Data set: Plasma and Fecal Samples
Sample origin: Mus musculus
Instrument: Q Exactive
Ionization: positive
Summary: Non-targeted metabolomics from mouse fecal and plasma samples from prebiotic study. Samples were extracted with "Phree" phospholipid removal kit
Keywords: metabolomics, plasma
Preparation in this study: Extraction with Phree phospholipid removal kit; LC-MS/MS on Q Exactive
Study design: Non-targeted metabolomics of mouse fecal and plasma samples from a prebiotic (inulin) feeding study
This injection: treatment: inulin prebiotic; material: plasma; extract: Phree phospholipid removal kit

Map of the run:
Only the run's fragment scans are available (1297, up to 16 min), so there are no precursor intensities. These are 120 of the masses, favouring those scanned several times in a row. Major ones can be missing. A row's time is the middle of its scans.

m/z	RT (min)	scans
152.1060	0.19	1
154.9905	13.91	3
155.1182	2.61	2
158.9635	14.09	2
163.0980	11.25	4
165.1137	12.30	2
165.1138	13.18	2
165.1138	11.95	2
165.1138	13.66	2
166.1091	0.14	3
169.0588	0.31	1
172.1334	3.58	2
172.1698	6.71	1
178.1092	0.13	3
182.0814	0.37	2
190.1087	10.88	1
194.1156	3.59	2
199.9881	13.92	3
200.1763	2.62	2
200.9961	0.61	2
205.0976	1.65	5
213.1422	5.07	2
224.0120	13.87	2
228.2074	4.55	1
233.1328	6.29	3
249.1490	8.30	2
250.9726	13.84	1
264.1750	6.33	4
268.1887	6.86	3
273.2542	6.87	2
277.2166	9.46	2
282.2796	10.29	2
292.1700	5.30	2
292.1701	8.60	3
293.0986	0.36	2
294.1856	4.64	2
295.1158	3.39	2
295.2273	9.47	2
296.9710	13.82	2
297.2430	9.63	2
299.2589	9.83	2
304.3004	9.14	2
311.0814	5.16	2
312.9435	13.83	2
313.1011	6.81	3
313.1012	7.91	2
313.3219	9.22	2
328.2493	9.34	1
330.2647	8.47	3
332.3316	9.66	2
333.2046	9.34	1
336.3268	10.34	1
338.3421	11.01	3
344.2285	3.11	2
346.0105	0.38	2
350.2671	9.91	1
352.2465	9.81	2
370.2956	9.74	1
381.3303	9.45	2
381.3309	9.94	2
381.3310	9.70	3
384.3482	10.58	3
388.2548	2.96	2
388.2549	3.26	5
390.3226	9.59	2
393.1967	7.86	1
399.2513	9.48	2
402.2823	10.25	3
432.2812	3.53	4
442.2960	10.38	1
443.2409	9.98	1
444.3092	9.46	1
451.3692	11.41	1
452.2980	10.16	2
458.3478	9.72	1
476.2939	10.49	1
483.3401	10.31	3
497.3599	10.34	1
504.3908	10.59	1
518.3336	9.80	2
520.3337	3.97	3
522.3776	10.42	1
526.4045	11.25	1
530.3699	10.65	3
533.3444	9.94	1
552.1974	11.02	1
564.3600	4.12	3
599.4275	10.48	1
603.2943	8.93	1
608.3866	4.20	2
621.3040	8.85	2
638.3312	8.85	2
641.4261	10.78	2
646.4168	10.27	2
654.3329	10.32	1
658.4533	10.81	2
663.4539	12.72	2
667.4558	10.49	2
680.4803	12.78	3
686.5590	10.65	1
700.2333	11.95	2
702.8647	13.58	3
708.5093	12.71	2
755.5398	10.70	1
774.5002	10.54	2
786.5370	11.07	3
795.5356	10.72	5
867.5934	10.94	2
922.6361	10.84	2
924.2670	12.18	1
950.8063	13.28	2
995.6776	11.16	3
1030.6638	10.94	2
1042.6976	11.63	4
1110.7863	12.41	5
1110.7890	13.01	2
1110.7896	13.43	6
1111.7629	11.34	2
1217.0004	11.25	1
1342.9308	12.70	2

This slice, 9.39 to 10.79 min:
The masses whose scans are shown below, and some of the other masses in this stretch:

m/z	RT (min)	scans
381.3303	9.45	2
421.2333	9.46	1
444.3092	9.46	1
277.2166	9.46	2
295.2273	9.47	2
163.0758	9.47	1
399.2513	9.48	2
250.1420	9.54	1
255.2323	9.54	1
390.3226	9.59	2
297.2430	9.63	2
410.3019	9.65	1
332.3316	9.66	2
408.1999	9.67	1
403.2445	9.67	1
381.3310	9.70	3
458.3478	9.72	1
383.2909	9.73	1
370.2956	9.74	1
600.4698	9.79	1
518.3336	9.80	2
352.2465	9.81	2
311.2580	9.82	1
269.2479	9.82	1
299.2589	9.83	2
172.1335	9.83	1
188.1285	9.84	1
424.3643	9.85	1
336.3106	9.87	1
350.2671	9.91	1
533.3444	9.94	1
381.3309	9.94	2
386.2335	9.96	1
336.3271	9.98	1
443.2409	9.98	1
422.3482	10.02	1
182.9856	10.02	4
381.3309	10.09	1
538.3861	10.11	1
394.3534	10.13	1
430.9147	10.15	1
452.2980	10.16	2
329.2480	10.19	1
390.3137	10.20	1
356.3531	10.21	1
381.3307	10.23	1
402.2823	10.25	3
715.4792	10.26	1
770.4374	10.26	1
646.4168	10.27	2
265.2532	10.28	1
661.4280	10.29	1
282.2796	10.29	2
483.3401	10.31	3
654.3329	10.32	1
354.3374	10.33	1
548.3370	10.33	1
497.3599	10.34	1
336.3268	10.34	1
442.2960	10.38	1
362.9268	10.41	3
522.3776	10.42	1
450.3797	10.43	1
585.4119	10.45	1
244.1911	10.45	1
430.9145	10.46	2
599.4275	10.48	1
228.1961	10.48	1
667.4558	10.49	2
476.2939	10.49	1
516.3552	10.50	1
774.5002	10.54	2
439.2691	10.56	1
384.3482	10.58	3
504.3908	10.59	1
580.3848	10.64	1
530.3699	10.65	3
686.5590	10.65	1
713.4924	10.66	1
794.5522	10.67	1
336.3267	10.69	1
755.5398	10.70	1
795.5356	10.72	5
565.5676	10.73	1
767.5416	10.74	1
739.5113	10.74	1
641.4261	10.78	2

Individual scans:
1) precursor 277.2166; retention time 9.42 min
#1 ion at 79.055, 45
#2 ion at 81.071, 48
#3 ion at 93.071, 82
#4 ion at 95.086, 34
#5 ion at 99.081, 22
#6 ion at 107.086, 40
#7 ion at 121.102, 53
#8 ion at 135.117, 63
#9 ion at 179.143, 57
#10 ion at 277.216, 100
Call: The ion is C18H29O2+.
Annotated peaks:
79.055 C6H7+ loss of C12H22O2
81.071 C6H9+ loss of C12H20O2
93.071 C7H9+ loss of C11H20O2
95.086 C7H11+ loss of C11H18O2
99.081 C6H11O+ loss of C12H18O
107.086 C8H11+ loss of C10H18O2
121.102 C9H13+ loss of C9H16O2
135.117 C10H15+ loss of C8H14O2
179.143 C12H19O+ loss of C6H10O
277.216 C18H29O2+ precursor

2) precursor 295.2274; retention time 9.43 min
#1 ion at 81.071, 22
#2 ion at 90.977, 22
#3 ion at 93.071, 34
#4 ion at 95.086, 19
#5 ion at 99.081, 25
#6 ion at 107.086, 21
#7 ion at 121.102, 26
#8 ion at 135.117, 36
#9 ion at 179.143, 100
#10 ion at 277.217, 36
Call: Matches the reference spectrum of FA 18:3;O: C18H30O3, ion [M+H]+.
Annotated peaks:
81.071 C6H9+
93.071 C7H9+
95.086 C7H11+
99.081 C6H11O+ loss of C12H20O2
107.086 C8H11+ loss of C10H20O3
121.102 C9H13+ loss of C9H18O3
135.117 C10H15+ loss of C8H16O3
179.143 C12H19O+ loss of C6H12O2
277.217 C18H29O2+ loss of H2O

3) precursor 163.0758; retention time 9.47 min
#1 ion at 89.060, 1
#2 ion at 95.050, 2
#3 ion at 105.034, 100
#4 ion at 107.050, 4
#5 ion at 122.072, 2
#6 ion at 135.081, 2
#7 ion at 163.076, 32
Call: Best ion formula, uncertain: C10H11O2+. May be an in-source fragment.
Annotated peaks:
105.034 C7H5O+ loss of C3H6O
107.050 C7H7O+ loss of C3H4O
163.076 C10H11O2+ precursor

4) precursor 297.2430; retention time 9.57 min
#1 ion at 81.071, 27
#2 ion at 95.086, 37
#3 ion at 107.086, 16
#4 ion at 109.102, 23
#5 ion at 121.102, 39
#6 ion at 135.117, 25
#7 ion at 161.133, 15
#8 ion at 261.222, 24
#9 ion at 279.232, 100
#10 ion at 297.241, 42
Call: The ion is C18H33O3+.
Annotated peaks:
81.071 C6H9+
95.086 C7H11+
107.086 C8H11+ loss of C10H22O3
109.102 C8H13+ loss of C10H20O3
121.102 C9H13+ loss of C9H20O3
135.117 C10H15+ loss of C8H18O3
161.133 C12H17+
261.222 C18H29O+ loss of 2 H2O
279.232 C18H31O2+ loss of H2O
297.241 C18H33O3+ precursor

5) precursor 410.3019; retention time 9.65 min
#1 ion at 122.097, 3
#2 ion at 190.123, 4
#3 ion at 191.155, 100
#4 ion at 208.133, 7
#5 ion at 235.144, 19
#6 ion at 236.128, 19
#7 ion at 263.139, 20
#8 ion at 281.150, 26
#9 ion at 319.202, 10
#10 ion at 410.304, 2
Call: Ion C22H40N3O4+, likely [M+NH4]+ of C22H36N2O4; structure open.
Annotated peaks:
191.155 C12H19N2+
208.133 C12H18NO2+
235.144 C13H19N2O2+ loss of C9H21NO2
236.128 C13H18NO3+ loss of C9H22N2O
281.150 C14H21N2O4+ loss of C8H19N
410.304 C22H40N3O4+ precursor

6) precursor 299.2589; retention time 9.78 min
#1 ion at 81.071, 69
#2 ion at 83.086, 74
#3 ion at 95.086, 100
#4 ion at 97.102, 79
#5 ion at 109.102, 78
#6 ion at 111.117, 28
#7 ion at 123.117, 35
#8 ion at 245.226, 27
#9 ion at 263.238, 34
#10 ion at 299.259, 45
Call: The ion is C18H35O3+.
Annotated peaks:
81.071 C6H9+
83.086 C6H11+
95.086 C7H11+
97.102 C7H13+
109.102 C8H13+ loss of C10H22O3
111.117 C8H15+ loss of C10H20O3
123.117 C9H15+ loss of C9H20O3
245.226 C18H29+ loss of 3 H2O
263.238 C18H31O+ loss of 2 H2O
299.259 C18H35O3+ precursor

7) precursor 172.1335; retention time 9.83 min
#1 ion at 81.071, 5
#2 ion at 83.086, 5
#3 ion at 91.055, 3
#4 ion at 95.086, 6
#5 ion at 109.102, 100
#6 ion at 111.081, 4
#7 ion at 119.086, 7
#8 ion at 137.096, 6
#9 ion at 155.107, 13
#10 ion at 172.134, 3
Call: Ion C9H18NO2+, likely [M+NH4]+ of C9H14O2; structure open.
Annotated peaks:
81.071 C6H9+ loss of C3H9NO2
83.086 C6H11+ loss of C3H7NO2
95.086 C7H11+ loss of C2H7NO2
109.102 C8H13+ loss of CH5NO2
111.081 C7H11O+ loss of C2H7NO
119.086 C9H11+ loss of 2 H2O + NH3
137.096 C9H13O+ loss of H2O + NH3
155.107 C9H15O2+ loss of NH3
172.134 C9H18NO2+ precursor

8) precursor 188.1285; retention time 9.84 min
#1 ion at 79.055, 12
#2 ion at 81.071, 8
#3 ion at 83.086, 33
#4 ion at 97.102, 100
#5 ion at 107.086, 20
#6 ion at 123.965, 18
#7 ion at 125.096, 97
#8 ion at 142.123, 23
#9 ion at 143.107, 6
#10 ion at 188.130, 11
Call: Level 3: related to the [M+H]+ ion of Azelaic acid, O=C(O)CCCCCCCC(=O)O, with +HN -O (-0.9840 Da). So [M+H]+ of C9H17NO3. Probably O replaced by NH (such as acid to amide); the site is not known. Treat the relationship as a lead only.
Annotated peaks:
79.055 C6H7+
81.071 C6H9+ loss of C3H9NO3
83.086 C6H11+ loss of C3H7NO3
97.102 C7H13+ loss of C2H5NO3
107.086 C8H11+
125.096 C8H13O+ loss of CH5NO2
142.123 C8H16NO+ loss of CH2O2
143.107 C8H15O2+ loss of CH3NO
188.130 C9H18NO3+ precursor

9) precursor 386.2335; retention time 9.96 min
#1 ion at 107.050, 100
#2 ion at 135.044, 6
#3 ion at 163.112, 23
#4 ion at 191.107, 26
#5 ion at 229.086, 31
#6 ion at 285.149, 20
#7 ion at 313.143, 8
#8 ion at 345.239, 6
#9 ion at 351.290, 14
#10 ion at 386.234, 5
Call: The ion is C23H32NO4+.
Annotated peaks:
107.050 C7H7O+
135.044 C8H7O2+
163.112 C11H15O+
191.107 C12H15O2+ loss of C11H17NO2
229.086 C14H13O3+ loss of C9H19NO
285.149 C18H21O3+ loss of C5H11NO
313.143 C19H21O4+ loss of C4H11N
386.234 C23H32NO4+ precursor

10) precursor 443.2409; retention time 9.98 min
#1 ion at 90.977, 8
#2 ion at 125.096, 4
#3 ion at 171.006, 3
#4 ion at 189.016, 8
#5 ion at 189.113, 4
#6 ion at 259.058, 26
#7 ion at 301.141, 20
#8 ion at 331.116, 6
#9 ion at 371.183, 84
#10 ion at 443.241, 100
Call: Ion C24H36NaO6+, likely [M+Na]+ of C24H36O6; structure open.
Annotated peaks:
125.096 C8H13O+
189.016 C8H6NaO4+
189.113 C9H17O4+
259.058 C12H12NaO5+ loss of C12H24O
301.141 C16H22NaO4+ loss of C8H14O2
331.116 C16H20NaO6+ loss of C8H16
371.183 C20H28NaO5+ loss of C4H8O
443.241 C24H36NaO6+ precursor

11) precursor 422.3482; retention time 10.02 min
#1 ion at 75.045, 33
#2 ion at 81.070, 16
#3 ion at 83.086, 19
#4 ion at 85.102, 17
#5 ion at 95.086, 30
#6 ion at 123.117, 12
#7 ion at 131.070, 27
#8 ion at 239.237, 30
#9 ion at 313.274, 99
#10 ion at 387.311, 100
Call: Ion C22H48NO6+, likely [M+NH4]+ of C22H44O6; structure open. Class: Glycerolipids.
Annotated peaks:
75.045 C3H7O2+
81.070 C6H9+
83.086 C6H11+
85.102 C6H13+
95.086 C7H11+
123.117 C9H15+
131.070 C6H11O3+
313.274 C19H37O3+
387.311 C22H43O5+ loss of H2O + NH3
Structure candidates for C22H44O6 [M+NH4]+, most likely first:
0.44 [3-(2,3-dihydroxypropoxy)-2-hydroxypropyl] hexadecanoate, CCCCCCCCCCCCCCCC(=O)OCC(O)COCC(O)CO
0.05 CC(C)CCCCCCCCCCCCC(=O)OCC(O)COCC(O)CO
0.04 [2-(2,3-dihydroxypropoxy)-3-hydroxypropyl] hexadecanoate, CCCCCCCCCCCCCCCC(=O)OCC(CO)OCC(O)CO
0.03 CCCCCCCCCCCCCCCC(=O)OC(CO)COCC(O)CO (in silico)
0.44 none of these

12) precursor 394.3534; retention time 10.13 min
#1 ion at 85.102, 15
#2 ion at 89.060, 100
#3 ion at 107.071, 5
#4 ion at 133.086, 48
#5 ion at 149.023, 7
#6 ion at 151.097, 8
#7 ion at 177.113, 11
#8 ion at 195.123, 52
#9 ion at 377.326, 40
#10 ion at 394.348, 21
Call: Ion C21H48NO5+, likely [M+NH4]+ of C21H44O5; structure open. Class: Organooxygen compounds.
Annotated peaks:
85.102 C6H13+
107.071 C4H11O3+
151.097 C6H15O4+
195.123 C8H19O5+ loss of C13H29N
377.326 C21H45O5+ loss of NH3
Structure candidates for C21H44O5 [M+NH4]+, most likely first:
0.13 2-[2-[2-(2-tridecoxyethoxy)ethoxy]ethoxy]ethanol, CCCCCCCCCCCCCOCCOCCOCCOCCO
0.06 2-[2-[2-(2-tridecan-7-yloxyethoxy)ethoxy]ethoxy]ethanol, CCCCCCC(CCCCCC)OCCOCCOCCOCCO
0.04 CCCCCCCCCCCC(C)OCCOCCOCCOCCO (in silico)
0.77 none of these

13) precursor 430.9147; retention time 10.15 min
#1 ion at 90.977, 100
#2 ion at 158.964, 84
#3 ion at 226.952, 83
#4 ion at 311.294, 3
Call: Reads as salt cluster ion.

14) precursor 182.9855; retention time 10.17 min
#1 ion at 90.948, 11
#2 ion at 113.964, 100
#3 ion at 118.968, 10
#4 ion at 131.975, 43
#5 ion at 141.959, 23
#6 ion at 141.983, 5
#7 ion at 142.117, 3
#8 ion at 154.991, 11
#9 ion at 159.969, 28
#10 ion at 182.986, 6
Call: Reads as inorganic or metal-containing ion.

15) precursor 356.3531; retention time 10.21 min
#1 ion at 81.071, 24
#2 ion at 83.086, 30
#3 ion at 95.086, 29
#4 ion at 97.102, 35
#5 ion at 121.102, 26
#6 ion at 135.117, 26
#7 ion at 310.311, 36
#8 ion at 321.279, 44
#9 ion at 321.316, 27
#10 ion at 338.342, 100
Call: The ion is C22H46NO2+. Another ion of the same compound would help confirm this.
Annotated peaks:
81.071 C6H9+
83.086 C6H11+
95.086 C7H11+
97.102 C7H13+
121.102 C9H13+
135.117 C10H15+
310.311 C20H40NO+ loss of C2H6O
321.316 C22H41O+ loss of H2O + NH3
338.342 C22H44NO+ loss of H2O

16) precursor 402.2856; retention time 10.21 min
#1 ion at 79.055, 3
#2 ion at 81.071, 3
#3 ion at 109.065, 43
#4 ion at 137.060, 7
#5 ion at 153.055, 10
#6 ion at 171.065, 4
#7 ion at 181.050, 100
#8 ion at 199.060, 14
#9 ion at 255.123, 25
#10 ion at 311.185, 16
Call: Ion C21H40NO6+, likely [M+NH4]+ of C21H36O6; structure open.
Annotated peaks:
109.065 C7H9O+
137.060 C8H9O2+
153.055 C8H9O3+
181.050 C9H9O4+
199.060 C9H11O5+
Structure candidates for C21H36O6 [M+NH4]+, most likely first:
0.22 tributyl cyclohexane-1,2,4-tricarboxylate, CCCCOC(=O)C1CCC(C(=O)OCCCC)C(C(=O)OCCCC)C1
0.13 tributyl cyclohexane-1,2,3-tricarboxylate, CCCCOC(=O)C1CCCC(C(=O)OCCCC)C1C(=O)OCCCC
0.11 tributyl cyclohexane-1,3,5-tricarboxylate, CCCCOC(=O)C1CC(C(=O)OCCCC)CC(C(=O)OCCCC)C1
0.09 tris(2-methylpropyl) cyclohexane-1,2,3-tricarboxylate, CC(C)COC(=O)C1CCCC(C(=O)OCC(C)C)C1C(=O)OCC(C)C
0.07 tris(2-methylpropyl) cyclohexane-1,3,5-tricarboxylate, CC(C)COC(=O)C1CC(C(=O)OCC(C)C)CC(C(=O)OCC(C)C)C1
0.38 none of these

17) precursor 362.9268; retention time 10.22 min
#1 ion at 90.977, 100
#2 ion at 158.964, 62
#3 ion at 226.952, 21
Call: Reads as salt cluster ion.

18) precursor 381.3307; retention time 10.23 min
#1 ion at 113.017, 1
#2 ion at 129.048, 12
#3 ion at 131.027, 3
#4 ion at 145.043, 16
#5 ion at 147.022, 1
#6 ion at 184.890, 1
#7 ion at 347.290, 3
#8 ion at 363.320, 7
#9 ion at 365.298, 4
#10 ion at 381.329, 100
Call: Neutral losses: H2O to 363.320. No confident formula. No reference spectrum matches.

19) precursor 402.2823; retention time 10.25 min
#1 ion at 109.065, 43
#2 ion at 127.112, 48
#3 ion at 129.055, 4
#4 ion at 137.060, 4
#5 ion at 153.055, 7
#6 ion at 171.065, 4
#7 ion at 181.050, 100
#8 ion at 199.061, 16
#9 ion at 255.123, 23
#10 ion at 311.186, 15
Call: Low-mass fragments fit 153.055 C8H9O3+, 127.112 C8H15O+, 109.065 C7H9O+. No confident formula. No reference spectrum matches.

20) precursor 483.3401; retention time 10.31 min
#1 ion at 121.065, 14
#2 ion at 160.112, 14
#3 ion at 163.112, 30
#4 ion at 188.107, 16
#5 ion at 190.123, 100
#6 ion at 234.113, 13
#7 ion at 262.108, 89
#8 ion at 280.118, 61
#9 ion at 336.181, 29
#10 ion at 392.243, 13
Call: Low-mass fragments fit 163.112 C11H15O+, 160.112 C11H14N+, 121.065 C8H9O+. No confident formula. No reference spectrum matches.

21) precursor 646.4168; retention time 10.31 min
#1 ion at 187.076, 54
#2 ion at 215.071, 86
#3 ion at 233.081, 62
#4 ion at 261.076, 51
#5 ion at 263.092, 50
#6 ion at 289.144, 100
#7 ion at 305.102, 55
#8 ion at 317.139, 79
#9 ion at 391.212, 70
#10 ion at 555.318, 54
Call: No confident formula. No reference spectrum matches.

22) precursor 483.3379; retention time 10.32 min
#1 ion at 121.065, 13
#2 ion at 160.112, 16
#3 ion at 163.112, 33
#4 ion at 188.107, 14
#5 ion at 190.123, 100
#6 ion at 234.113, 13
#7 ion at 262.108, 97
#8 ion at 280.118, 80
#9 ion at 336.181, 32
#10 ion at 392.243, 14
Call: Low-mass fragments fit 163.112 C11H15O+, 160.112 C11H14N+, 121.065 C8H9O+. No confident formula. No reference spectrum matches.

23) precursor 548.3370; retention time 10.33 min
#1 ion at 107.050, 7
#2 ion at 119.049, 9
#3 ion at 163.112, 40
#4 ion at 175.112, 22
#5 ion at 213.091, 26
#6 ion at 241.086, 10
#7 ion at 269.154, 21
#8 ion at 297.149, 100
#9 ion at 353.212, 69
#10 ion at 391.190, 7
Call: Low-mass fragments fit 163.112 C11H15O+, 107.050 C7H7O+. Tentative formulas, best first: C34H46NO5+ 0.26; C27H51NO8P+ 0.15. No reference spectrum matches.

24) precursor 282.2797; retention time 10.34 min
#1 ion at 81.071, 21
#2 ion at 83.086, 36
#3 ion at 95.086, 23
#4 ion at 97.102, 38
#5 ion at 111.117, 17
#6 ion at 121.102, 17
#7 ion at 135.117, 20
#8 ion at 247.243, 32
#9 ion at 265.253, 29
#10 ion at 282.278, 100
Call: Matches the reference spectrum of FA 18:1 amide: C18H35NO, ion [M+H]+.
Annotated peaks:
81.071 C6H9+
83.086 C6H11+ loss of C12H25NO
95.086 C7H11+ loss of C11H25NO
97.102 C7H13+ loss of C11H23NO
111.117 C8H15+ loss of C10H21NO
121.102 C9H13+
135.117 C10H15+
247.243 C18H31+ loss of H2O + NH3
265.253 C18H33O+ loss of NH3
282.278 C18H36NO+ precursor

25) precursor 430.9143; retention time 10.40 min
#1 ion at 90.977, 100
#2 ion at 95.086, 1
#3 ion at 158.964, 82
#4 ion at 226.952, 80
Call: Reads as salt cluster ion.

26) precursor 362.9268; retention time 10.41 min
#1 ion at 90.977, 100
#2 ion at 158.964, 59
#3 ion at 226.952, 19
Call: Reads as salt cluster ion.

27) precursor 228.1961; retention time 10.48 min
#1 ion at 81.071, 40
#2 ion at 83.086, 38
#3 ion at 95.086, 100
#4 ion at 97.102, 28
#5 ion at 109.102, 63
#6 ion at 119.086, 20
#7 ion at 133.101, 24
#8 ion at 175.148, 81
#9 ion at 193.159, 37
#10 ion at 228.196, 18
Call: The ion is C13H26NO2+.
Annotated peaks:
81.071 C6H9+ loss of C7H17NO2
83.086 C6H11+ loss of C7H15NO2
95.086 C7H11+ loss of C6H15NO2
97.102 C7H13+ loss of C6H13NO2
109.102 C8H13+ loss of C5H13NO2
119.086 C9H11+
133.101 C10H13+
175.148 C13H19+ loss of 2 H2O + NH3
193.159 C13H21O+ loss of H2O + NH3
228.196 C13H26NO2+ precursor

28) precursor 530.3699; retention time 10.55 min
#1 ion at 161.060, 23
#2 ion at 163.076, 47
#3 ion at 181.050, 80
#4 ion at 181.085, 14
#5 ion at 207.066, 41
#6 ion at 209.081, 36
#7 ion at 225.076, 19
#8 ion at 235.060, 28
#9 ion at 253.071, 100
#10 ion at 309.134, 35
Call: Ion C28H52NO8+, likely [M+NH4]+ of C28H48O8; structure open.
Annotated peaks:
161.060 C10H9O2+
163.076 C10H11O2+
181.050 C9H9O4+
207.066 C11H11O4+
209.081 C11H13O4+
225.076 C11H13O5+
235.060 C12H11O5+
253.071 C12H13O6+

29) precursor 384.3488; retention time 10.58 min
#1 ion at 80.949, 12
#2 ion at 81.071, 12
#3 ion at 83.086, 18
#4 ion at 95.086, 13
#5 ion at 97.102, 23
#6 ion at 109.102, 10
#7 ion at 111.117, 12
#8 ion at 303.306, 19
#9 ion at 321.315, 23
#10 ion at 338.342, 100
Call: Ion C23H46NO3+, likely [M+H]+ of C23H45NO3; structure open.
Annotated peaks:
81.071 C6H9+
83.086 C6H11+
95.086 C7H11+
97.102 C7H13+
109.102 C8H13+
111.117 C8H15+
303.306 C22H39+
321.315 C22H41O+ loss of CH5NO2
338.342 C22H44NO+ loss of CH2O2
Structure candidates for C23H45NO3 [M+H]+, most likely first:
0.14 23-amino-23-oxotricosanoic acid, NC(=O)CCCCCCCCCCCCCCCCCCCCCC(=O)O
0.86 none of these

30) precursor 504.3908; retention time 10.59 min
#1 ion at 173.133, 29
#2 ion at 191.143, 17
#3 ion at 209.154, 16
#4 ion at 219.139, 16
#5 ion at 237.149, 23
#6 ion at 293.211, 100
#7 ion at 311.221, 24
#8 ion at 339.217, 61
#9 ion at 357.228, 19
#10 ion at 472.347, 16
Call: The ion is C27H54NO7+. A better scan would help confirm this. Much of the strong signal is not assigned to this ion.

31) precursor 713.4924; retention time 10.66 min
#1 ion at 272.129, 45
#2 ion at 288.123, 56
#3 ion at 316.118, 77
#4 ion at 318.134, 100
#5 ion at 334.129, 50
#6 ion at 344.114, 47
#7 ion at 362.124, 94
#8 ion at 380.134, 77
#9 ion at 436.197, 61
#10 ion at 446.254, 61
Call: No confident formula. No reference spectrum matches.

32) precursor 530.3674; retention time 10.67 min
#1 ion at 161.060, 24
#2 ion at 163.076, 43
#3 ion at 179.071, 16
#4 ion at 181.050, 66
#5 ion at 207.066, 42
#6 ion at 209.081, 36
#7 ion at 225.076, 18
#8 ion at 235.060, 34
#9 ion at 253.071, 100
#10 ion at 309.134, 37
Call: Ion C28H52NO8+, likely [M+NH4]+ of C28H48O8; structure open.
Annotated peaks:
161.060 C10H9O2+
163.076 C10H11O2+
179.071 C10H11O3+
181.050 C9H9O4+
207.066 C11H11O4+
209.081 C11H13O4+
225.076 C11H13O5+
235.060 C12H11O5+
253.071 C12H13O6+

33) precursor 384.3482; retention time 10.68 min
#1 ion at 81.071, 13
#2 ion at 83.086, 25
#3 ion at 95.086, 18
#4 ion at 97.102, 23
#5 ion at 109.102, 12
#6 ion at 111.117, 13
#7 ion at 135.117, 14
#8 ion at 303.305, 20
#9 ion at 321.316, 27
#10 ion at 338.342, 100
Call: Ion C23H46NO3+, likely [M+H]+ of C23H45NO3; structure open.
Annotated peaks:
81.071 C6H9+
83.086 C6H11+
95.086 C7H11+
97.102 C7H13+
109.102 C8H13+
111.117 C8H15+
135.117 C10H15+
303.305 C22H39+
321.316 C22H41O+ loss of CH5NO2
338.342 C22H44NO+ loss of CH2O2
Structure candidates for C23H45NO3 [M+H]+, most likely first:
0.14 23-amino-23-oxotricosanoic acid, NC(=O)CCCCCCCCCCCCCCCCCCCCCC(=O)O
0.86 none of these

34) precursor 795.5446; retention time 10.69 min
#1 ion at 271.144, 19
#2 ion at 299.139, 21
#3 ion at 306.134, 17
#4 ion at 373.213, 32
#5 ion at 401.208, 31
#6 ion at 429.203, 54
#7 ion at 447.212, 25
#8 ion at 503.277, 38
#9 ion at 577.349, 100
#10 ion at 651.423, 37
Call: No confident formula. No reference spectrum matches.

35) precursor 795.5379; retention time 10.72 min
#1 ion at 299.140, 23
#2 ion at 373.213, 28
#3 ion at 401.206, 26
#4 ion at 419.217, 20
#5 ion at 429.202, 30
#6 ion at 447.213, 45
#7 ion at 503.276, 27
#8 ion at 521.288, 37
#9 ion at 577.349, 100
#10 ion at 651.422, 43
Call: No confident formula. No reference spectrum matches.

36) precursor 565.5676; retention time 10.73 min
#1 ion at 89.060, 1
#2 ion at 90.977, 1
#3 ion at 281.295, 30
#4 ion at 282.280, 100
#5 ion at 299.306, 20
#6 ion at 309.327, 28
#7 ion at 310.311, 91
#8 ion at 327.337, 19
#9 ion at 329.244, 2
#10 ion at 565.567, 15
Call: Tentatively N-[2-(hexadecanoylamino)ethyl]octadecanamide, CCCCCCCCCCCCCCCCCC(=O)NCCNC(=O)CCCCCCCCCCCCCCC or a related isomer (C36H72N2O2, [M+H]+).
Annotated peaks:
281.295 C18H37N2+
282.280 C18H36NO+
299.306 C18H39N2O+
309.327 C20H41N2+
310.311 C20H40NO+
327.337 C20H43N2O+
565.567 C36H73N2O2+ precursor
Structure candidates for C36H72N2O2 [M+H]+, most likely first:
0.43 N-[2-(hexadecanoylamino)ethyl]octadecanamide, CCCCCCCCCCCCCCCCCC(=O)NCCNC(=O)CCCCCCCCCCCCCCC
0.57 none of these

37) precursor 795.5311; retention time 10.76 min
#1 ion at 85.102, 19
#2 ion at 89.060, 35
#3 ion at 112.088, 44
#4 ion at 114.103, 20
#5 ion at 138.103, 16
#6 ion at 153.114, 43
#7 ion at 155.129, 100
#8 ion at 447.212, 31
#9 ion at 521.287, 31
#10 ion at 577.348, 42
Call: Low-mass fragments fit 155.129 C7H15N4+, 153.114 C7H13N4+, 138.103 C7H12N3+, 114.103 C5H12N3+, 112.088 C5H10N3+, 89.060 C4H9O2+, 85.102 C6H13+. Possible markers: 89.060 (polyethylene glycol unit). No confident formula. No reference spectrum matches.

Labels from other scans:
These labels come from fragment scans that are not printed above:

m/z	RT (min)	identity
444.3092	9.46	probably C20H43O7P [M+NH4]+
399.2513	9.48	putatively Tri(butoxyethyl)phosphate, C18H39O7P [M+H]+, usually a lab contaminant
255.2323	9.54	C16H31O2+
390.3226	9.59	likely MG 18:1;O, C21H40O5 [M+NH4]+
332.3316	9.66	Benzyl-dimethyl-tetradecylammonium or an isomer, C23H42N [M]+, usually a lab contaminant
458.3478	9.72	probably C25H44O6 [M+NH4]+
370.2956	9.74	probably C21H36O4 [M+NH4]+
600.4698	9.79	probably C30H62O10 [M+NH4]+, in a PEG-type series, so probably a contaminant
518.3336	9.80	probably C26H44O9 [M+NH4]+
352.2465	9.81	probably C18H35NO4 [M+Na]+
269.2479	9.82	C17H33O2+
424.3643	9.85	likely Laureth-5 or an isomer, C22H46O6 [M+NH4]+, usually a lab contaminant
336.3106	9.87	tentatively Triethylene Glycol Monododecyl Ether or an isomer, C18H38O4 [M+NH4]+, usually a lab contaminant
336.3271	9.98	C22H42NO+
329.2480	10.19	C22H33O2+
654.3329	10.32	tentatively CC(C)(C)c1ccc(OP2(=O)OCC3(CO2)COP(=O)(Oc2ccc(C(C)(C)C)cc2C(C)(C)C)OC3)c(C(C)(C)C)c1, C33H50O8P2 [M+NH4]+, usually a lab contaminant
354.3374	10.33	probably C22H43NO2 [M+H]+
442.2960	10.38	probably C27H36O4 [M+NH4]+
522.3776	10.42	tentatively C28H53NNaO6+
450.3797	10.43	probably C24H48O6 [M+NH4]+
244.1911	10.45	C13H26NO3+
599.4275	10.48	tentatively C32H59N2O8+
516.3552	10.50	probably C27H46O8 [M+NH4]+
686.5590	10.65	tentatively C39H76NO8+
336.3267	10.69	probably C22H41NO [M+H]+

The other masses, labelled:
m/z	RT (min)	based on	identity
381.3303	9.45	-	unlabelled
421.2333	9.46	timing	probably [M+Na]+ of the molecule that gives 399.2513 (putatively Tri(butoxyethyl)phosphate), usually a lab contaminant
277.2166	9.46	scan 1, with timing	probably [M+H-H2O]+ of the molecule that gives 295.2273 (putatively FA 18:3;O)
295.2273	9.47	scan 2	putatively FA 18:3;O, C18H30O3 [M+H]+
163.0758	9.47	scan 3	tentatively C10H11O2+
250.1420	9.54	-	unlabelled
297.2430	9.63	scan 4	C18H33O3+
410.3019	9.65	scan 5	probably C22H36N2O4 [M+NH4]+
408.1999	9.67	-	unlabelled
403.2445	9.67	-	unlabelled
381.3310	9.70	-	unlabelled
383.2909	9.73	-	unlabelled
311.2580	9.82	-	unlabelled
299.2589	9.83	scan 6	C18H35O3+
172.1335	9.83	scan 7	probably C9H14O2 [M+NH4]+
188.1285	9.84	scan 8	probably C9H17NO3 [M+H]+
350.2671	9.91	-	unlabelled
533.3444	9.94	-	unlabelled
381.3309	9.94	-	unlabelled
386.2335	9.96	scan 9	C23H32NO4+
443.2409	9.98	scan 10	probably C24H36O6 [M+Na]+
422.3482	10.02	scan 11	probably C22H44O6 [M+NH4]+
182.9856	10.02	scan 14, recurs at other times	probably an inorganic or metal-containing ion (perhaps background, or a peak's tail)
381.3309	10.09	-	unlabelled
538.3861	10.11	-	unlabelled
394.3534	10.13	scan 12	probably C21H44O5 [M+NH4]+
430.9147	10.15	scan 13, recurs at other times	probably a salt cluster ion (perhaps background, or a peak's tail)
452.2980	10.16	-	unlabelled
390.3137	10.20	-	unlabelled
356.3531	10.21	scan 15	probably C22H46NO2+
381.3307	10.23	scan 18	unlabelled
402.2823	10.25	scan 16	probably C21H36O6 [M+NH4]+
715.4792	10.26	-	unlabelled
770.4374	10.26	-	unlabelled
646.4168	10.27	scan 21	unlabelled
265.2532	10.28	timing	probably [M+H-NH3]+ of the molecule that gives 282.2796 (putatively FA 18:1 amide), usually a lab contaminant
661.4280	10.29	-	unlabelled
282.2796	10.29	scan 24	putatively FA 18:1 amide, C18H35NO [M+H]+, usually a lab contaminant
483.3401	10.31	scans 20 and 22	unlabelled
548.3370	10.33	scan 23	unlabelled
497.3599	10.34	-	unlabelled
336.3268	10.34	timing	probably [M+H-H2O]+ of the molecule that gives 354.3374 (C22H43NO2)
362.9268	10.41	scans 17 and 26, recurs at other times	probably a salt cluster ion (perhaps background, or a peak's tail)
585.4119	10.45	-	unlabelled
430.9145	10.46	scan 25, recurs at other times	probably a salt cluster ion (perhaps background, or a peak's tail)
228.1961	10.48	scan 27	C13H26NO2+
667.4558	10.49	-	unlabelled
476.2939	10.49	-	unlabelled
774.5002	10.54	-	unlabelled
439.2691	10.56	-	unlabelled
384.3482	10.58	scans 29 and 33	probably C23H45NO3 [M+H]+
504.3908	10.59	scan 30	probably C27H54NO7+ (the spectrum may be mixed)
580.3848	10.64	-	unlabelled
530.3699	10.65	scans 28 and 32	probably C28H48O8 [M+NH4]+
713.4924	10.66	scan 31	unlabelled
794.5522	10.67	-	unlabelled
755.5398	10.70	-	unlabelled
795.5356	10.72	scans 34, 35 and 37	unlabelled
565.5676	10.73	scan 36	tentatively N-[2-(hexadecanoylamino)ethyl]octadecanamide or an isomer, C36H72N2O2 [M+H]+, usually a lab contaminant
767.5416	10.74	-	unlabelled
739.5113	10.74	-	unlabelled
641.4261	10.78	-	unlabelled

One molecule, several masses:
- At 9.47 min, 2 masses probably come from one molecule, putatively FA 18:3;O (C18H30O3): 295.2273 [M+H]+ and 277.2166 [M+H-H2O]+.
- At 9.48 min, 2 masses probably come from one molecule, putatively Tri(butoxyethyl)phosphate (C18H39O7P), usually a lab contaminant: 399.2513 [M+H]+ and 421.2333 [M+Na]+.
- At 10.29 min, 2 masses probably come from one molecule, putatively FA 18:1 amide (C18H35NO), usually a lab contaminant: 282.2796 [M+H]+ and 265.2532 [M+H-NH3]+.
- At 10.33 min, 2 masses probably come from one molecule, C22H43NO2: 354.3374 [M+H]+ and 336.3268 [M+H-H2O]+.